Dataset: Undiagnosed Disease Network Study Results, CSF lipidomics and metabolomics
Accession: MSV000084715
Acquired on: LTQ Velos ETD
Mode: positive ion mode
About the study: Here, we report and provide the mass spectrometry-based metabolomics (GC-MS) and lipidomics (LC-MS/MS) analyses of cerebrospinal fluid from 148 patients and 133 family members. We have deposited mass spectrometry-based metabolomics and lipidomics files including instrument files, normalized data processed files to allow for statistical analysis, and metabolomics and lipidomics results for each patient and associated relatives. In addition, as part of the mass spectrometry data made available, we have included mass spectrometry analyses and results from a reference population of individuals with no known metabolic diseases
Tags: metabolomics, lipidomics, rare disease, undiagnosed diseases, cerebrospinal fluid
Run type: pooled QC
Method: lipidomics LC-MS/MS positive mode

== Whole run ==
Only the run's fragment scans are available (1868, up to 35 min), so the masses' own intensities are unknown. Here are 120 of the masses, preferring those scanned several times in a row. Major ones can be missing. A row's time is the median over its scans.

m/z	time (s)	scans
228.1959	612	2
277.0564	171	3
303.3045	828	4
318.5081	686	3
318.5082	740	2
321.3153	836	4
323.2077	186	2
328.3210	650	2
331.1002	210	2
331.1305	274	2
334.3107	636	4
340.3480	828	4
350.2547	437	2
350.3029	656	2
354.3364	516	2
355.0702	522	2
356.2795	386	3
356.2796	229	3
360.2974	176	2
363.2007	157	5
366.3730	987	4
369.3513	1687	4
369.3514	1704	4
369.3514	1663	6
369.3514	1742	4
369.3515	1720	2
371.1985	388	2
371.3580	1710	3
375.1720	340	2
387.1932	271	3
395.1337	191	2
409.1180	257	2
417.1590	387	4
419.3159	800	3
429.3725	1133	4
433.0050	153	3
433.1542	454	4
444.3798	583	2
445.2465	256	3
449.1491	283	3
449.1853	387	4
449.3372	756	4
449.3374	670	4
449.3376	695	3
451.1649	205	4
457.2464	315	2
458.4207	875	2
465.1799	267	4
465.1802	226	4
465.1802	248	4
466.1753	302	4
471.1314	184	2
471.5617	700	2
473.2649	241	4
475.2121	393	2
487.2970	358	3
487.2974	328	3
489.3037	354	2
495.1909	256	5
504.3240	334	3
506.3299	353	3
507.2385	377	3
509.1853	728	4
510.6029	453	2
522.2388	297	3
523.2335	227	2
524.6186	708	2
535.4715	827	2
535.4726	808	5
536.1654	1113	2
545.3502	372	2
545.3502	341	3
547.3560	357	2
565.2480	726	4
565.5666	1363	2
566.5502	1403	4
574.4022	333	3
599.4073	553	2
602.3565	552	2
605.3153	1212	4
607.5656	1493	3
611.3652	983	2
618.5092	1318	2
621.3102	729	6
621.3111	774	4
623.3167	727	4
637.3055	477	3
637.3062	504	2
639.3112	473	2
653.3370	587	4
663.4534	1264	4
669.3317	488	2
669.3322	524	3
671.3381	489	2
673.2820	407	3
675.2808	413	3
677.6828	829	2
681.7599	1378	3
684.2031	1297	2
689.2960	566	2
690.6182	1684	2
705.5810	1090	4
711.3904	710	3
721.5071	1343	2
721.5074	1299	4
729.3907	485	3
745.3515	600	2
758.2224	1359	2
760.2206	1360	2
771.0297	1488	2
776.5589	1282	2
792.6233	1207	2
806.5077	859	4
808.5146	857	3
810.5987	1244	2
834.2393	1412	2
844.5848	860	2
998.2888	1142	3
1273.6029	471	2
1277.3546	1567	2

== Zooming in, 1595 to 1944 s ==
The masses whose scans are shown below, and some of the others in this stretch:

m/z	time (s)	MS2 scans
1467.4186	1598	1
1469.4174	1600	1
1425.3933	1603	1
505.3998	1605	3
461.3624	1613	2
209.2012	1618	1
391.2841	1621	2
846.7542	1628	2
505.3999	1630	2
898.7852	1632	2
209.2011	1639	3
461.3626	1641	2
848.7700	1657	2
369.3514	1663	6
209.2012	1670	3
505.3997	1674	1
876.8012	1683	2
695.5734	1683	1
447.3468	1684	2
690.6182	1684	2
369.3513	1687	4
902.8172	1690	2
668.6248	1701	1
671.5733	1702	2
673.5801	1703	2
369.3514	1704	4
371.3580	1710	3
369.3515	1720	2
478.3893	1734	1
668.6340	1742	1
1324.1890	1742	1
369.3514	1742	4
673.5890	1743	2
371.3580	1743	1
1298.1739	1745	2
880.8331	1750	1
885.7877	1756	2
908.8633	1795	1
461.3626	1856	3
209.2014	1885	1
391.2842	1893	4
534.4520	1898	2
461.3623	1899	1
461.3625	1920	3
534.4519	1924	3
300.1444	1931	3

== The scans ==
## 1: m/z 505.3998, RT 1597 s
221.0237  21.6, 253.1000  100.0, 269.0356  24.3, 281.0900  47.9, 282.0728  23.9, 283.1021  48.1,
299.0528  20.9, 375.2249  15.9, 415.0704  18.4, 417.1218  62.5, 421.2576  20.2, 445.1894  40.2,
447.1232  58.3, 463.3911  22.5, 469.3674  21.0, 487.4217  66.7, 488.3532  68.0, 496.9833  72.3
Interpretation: Tentative composition C30H53N2O4+. A better scan would help confirm this.

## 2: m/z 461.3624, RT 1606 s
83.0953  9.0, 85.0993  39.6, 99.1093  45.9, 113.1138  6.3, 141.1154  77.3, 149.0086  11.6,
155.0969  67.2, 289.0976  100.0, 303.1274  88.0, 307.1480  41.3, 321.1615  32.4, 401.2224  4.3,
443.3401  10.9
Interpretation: Tentative composition C29H49O4+. A better scan would help confirm this. Some main peaks are unassigned, so the spectrum may be mixed.

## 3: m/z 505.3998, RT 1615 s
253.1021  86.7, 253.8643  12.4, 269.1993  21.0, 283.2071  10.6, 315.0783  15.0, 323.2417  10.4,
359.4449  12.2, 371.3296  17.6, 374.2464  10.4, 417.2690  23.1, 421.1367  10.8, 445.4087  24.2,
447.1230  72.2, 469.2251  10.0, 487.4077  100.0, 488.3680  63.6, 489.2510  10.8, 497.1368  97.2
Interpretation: Tentative composition C30H53N2O4+.

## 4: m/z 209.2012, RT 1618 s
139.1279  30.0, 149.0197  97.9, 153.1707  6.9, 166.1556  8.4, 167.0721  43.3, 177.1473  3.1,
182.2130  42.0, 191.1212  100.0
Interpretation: The ion is C13H25N2+. A better scan would help confirm this. Some main peaks are unassigned, so the spectrum may be mixed.

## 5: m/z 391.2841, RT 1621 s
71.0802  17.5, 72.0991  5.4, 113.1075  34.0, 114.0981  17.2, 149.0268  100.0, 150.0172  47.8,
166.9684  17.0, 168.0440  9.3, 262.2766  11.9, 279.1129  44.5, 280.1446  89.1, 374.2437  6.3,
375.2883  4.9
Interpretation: Tentative composition C24H39O4+. Some main peaks are unassigned, so the spectrum may be mixed.

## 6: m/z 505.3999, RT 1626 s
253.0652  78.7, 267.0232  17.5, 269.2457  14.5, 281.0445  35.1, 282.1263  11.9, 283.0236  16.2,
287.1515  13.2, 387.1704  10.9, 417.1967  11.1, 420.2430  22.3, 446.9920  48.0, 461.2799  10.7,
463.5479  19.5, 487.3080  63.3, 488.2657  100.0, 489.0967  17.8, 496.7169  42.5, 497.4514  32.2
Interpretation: Tentative composition C30H53N2O4+. A better scan would help confirm this. Some main peaks are unassigned, so the spectrum may be mixed.

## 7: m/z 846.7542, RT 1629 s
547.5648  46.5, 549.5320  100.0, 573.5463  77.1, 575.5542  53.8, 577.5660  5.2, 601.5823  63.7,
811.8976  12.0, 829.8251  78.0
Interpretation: The ion is C53H100NO6+. A better scan would help confirm this.

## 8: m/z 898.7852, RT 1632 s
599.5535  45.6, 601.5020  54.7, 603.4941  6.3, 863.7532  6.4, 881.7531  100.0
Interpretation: Tentative composition C57H104NO6+.

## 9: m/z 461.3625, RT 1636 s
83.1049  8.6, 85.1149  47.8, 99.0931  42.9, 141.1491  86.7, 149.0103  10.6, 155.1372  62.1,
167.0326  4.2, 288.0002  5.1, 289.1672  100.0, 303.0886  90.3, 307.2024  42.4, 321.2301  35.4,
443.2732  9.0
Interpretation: The ion is C29H49O4+. A better scan would help confirm this. Some main peaks are unassigned, so the spectrum may be mixed.

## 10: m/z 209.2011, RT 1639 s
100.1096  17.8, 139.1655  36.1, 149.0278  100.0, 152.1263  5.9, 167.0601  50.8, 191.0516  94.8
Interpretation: The ion is C13H25N2+. A better scan would help confirm this. Some main peaks are unassigned, so the spectrum may be mixed.

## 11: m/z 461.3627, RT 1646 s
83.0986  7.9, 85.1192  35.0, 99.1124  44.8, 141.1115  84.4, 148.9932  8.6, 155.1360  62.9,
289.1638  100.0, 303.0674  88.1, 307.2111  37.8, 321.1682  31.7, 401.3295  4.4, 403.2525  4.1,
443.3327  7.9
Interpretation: The ion is C29H49O4+. A better scan would help confirm this. Some main peaks are unassigned, so the spectrum may be mixed.

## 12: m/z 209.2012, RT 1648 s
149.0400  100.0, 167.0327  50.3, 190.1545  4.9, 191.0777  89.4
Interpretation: The ion is C13H25N2+. A better scan would help confirm this. Some main peaks are unassigned, so the spectrum may be mixed.

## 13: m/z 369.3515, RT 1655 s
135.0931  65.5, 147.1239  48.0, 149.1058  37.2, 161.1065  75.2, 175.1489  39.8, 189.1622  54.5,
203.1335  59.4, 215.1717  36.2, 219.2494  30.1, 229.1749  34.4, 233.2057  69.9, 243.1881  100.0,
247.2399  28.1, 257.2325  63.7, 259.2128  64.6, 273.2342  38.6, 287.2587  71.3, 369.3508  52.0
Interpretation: The ion is C27H45+. A better scan would help confirm this. Some main peaks are unassigned, so the spectrum may be mixed.

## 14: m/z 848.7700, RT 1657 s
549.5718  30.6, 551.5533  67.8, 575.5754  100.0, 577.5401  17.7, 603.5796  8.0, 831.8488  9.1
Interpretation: The ion is C53H102NO6+. A better scan would help confirm this.

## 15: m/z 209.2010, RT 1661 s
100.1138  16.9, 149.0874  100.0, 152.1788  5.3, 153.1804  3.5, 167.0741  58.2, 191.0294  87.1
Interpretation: The ion is C13H25N2+. A better scan would help confirm this. Some main peaks are unassigned, so the spectrum may be mixed.

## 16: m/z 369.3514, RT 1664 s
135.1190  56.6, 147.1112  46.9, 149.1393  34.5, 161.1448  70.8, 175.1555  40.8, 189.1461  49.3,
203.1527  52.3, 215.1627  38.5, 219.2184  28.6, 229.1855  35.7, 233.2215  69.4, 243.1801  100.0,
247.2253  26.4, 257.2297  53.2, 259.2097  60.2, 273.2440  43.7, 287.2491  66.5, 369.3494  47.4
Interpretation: Tentative composition C27H45+. A better scan would help confirm this. Some main peaks are unassigned, so the spectrum may be mixed.

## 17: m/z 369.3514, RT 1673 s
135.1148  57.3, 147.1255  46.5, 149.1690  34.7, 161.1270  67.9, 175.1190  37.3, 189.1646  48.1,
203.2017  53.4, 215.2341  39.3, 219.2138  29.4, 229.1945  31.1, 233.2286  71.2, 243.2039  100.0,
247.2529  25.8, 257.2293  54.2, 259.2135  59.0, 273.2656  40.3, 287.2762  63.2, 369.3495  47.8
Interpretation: Tentative composition C27H45+. A better scan would help confirm this. Some main peaks are unassigned, so the spectrum may be mixed.

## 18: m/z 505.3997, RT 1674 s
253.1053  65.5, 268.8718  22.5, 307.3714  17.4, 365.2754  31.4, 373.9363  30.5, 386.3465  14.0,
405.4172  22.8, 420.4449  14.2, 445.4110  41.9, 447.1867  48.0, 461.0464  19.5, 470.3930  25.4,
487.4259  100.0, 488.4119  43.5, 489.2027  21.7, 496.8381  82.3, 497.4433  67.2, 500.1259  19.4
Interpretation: Tentative composition C30H53N2O4+. A better scan would help confirm this.

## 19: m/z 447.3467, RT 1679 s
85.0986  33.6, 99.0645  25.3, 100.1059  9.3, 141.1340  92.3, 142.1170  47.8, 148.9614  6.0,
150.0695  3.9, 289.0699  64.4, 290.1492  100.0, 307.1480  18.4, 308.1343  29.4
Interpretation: Tentative composition C28H47O4+. A better scan would help confirm this. Some main peaks are unassigned, so the spectrum may be mixed.

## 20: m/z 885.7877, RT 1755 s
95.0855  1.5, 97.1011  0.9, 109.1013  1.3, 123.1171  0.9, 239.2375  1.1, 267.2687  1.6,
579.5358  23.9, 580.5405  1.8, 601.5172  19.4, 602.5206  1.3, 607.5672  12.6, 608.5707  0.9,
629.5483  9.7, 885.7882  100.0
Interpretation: Ion C55H106NaO6+, likely [M+Na]+ of C55H106O6; structure open. Confidence 0.99. Class: Glycerolipids.
Peaks: 95.0855: C7H11+; 109.1013: C8H13+; 239.2375: C16H31O+; 267.2687: C18H35O+; 579.5358: C37H71O4+; 601.5172: C37H70NaO4+; 607.5672: C39H75O4+; 629.5483: C39H74NaO4+; 885.7882: C55H106NaO6+ (precursor)

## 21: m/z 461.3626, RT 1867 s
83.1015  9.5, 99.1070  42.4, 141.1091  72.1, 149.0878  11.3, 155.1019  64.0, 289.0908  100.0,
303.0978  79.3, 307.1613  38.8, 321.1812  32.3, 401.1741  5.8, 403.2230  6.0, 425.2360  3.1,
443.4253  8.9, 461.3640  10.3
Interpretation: Tentative composition C29H49O4+. Another ion of the same compound would help confirm this. Some main peaks are unassigned, so the spectrum may be mixed.

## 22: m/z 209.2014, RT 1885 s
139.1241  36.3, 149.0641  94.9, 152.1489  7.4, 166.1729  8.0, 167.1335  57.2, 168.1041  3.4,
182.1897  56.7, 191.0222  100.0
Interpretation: Tentative composition C13H25N2+. A better scan would help confirm this. Some main peaks are unassigned, so the spectrum may be mixed.

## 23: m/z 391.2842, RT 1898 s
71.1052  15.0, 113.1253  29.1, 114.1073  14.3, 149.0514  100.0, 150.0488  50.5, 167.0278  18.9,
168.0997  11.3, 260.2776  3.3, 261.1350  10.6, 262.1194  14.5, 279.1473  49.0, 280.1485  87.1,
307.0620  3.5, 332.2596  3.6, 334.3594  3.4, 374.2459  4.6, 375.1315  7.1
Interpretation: Tentative composition C24H39O4+. A better scan would help confirm this. Some main peaks are unassigned, so the spectrum may be mixed.

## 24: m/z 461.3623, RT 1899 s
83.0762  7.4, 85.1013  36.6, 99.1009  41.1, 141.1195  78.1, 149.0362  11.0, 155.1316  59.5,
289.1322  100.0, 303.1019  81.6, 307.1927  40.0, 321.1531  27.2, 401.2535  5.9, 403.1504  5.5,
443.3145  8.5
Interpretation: Tentative composition C29H49O4+. Another ion of the same compound would help confirm this. Some main peaks are unassigned, so the spectrum may be mixed.

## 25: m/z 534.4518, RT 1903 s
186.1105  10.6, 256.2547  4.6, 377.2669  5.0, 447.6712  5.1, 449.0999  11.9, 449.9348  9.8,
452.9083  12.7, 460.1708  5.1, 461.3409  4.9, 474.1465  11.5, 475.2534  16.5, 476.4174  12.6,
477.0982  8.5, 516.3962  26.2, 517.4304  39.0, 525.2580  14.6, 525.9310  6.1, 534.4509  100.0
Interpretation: Tentative composition C33H60NO4+.

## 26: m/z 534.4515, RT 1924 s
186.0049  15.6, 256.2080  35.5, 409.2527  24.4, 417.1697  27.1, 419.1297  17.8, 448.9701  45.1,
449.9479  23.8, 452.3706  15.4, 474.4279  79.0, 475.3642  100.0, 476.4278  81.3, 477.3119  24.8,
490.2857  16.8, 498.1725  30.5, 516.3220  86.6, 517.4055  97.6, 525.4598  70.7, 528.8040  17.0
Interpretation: Tentative composition C33H60NO4+.

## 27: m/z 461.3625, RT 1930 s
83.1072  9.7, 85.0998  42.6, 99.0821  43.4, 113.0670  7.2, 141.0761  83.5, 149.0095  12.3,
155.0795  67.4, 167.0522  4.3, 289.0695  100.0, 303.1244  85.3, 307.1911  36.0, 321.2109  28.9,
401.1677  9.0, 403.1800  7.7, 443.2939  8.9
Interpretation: Tentative composition C29H49O4+. Another ion of the same compound would help confirm this. Some main peaks are unassigned, so the spectrum may be mixed.

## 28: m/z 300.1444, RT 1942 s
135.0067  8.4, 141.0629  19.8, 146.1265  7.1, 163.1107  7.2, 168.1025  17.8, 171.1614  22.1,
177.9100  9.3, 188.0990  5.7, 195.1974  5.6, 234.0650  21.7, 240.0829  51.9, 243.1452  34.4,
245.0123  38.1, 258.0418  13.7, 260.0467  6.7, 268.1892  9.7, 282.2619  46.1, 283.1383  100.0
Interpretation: Losses from the precursor: C5H8O4 to 168.1025. By mass alone: 168.1025 C9H14NO2+. No formula scored well. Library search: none.

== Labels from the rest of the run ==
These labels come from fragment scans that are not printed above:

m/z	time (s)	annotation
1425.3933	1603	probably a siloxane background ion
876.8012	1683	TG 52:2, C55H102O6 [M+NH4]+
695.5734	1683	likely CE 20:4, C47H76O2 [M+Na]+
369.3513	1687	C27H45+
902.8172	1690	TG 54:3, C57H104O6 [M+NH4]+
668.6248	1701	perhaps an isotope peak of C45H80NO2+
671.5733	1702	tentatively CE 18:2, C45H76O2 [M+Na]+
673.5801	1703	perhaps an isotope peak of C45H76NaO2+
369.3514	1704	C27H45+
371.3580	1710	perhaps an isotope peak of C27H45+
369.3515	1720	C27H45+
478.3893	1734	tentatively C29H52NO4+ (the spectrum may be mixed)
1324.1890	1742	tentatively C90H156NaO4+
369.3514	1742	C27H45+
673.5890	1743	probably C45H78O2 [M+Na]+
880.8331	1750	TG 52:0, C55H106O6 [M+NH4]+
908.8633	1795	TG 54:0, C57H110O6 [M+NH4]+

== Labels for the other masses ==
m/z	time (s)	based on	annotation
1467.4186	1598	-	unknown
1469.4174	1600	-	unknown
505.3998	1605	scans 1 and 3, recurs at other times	tentatively C30H53N2O4+ (perhaps background, or a peak's tail)
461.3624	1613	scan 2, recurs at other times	tentatively C29H49O4+ (the spectrum may be mixed) (perhaps background, or a peak's tail)
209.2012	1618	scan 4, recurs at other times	probably C13H25N2+ (the spectrum may be mixed) (perhaps background, or a peak's tail)
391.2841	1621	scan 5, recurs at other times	tentatively C24H39O4+ (the spectrum may be mixed) (perhaps background, or a peak's tail)
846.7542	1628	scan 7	probably C53H100NO6+
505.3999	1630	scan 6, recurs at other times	tentatively C30H53N2O4+ (the spectrum may be mixed) (perhaps background, or a peak's tail)
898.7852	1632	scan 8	tentatively C57H104NO6+
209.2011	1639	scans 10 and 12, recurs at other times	probably C13H25N2+ (the spectrum may be mixed) (perhaps background, or a peak's tail)
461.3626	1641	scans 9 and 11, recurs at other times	probably C29H49O4+ (the spectrum may be mixed) (perhaps background, or a peak's tail)
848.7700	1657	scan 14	probably C53H102NO6+
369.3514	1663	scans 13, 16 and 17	probably C27H45+ (the spectrum may be mixed)
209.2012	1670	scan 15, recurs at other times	probably C13H25N2+ (the spectrum may be mixed) (perhaps background, or a peak's tail)
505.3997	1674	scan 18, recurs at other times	tentatively C30H53N2O4+ (perhaps background, or a peak's tail)
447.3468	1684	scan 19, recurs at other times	tentatively C28H47O4+ (the spectrum may be mixed) (perhaps background, or a peak's tail)
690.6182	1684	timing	probably [M+NH4]+ of the molecule that gives 695.5734 (likely CE 20:4)
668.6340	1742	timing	probably [M+NH4]+ of the molecule that gives 673.5890 (C45H78O2)
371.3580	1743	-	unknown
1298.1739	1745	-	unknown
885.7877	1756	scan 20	probably C55H106O6 [M+Na]+
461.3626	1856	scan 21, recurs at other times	tentatively C29H49O4+ (the spectrum may be mixed) (perhaps background, or a peak's tail)
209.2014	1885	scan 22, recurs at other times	tentatively C13H25N2+ (the spectrum may be mixed) (perhaps background, or a peak's tail)
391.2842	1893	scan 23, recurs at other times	tentatively C24H39O4+ (the spectrum may be mixed) (perhaps background, or a peak's tail)
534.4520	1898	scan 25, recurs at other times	tentatively C33H60NO4+ (perhaps background, or a peak's tail)
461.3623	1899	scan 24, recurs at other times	tentatively C29H49O4+ (the spectrum may be mixed) (perhaps background, or a peak's tail)
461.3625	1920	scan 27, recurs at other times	tentatively C29H49O4+ (the spectrum may be mixed) (perhaps background, or a peak's tail)
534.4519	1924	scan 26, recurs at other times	tentatively C33H60NO4+ (perhaps background, or a peak's tail)
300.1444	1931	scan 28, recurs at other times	unknown (perhaps background, or a peak's tail)

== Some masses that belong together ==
- At 1683 s, 2 masses probably come from one molecule, likely CE 20:4 (C47H76O2): 695.5734 [M+Na]+ and 690.6182 [M+NH4]+.
- At 1743 s, 2 masses probably come from one molecule, C45H78O2: 673.5890 [M+Na]+ and 668.6340 [M+NH4]+.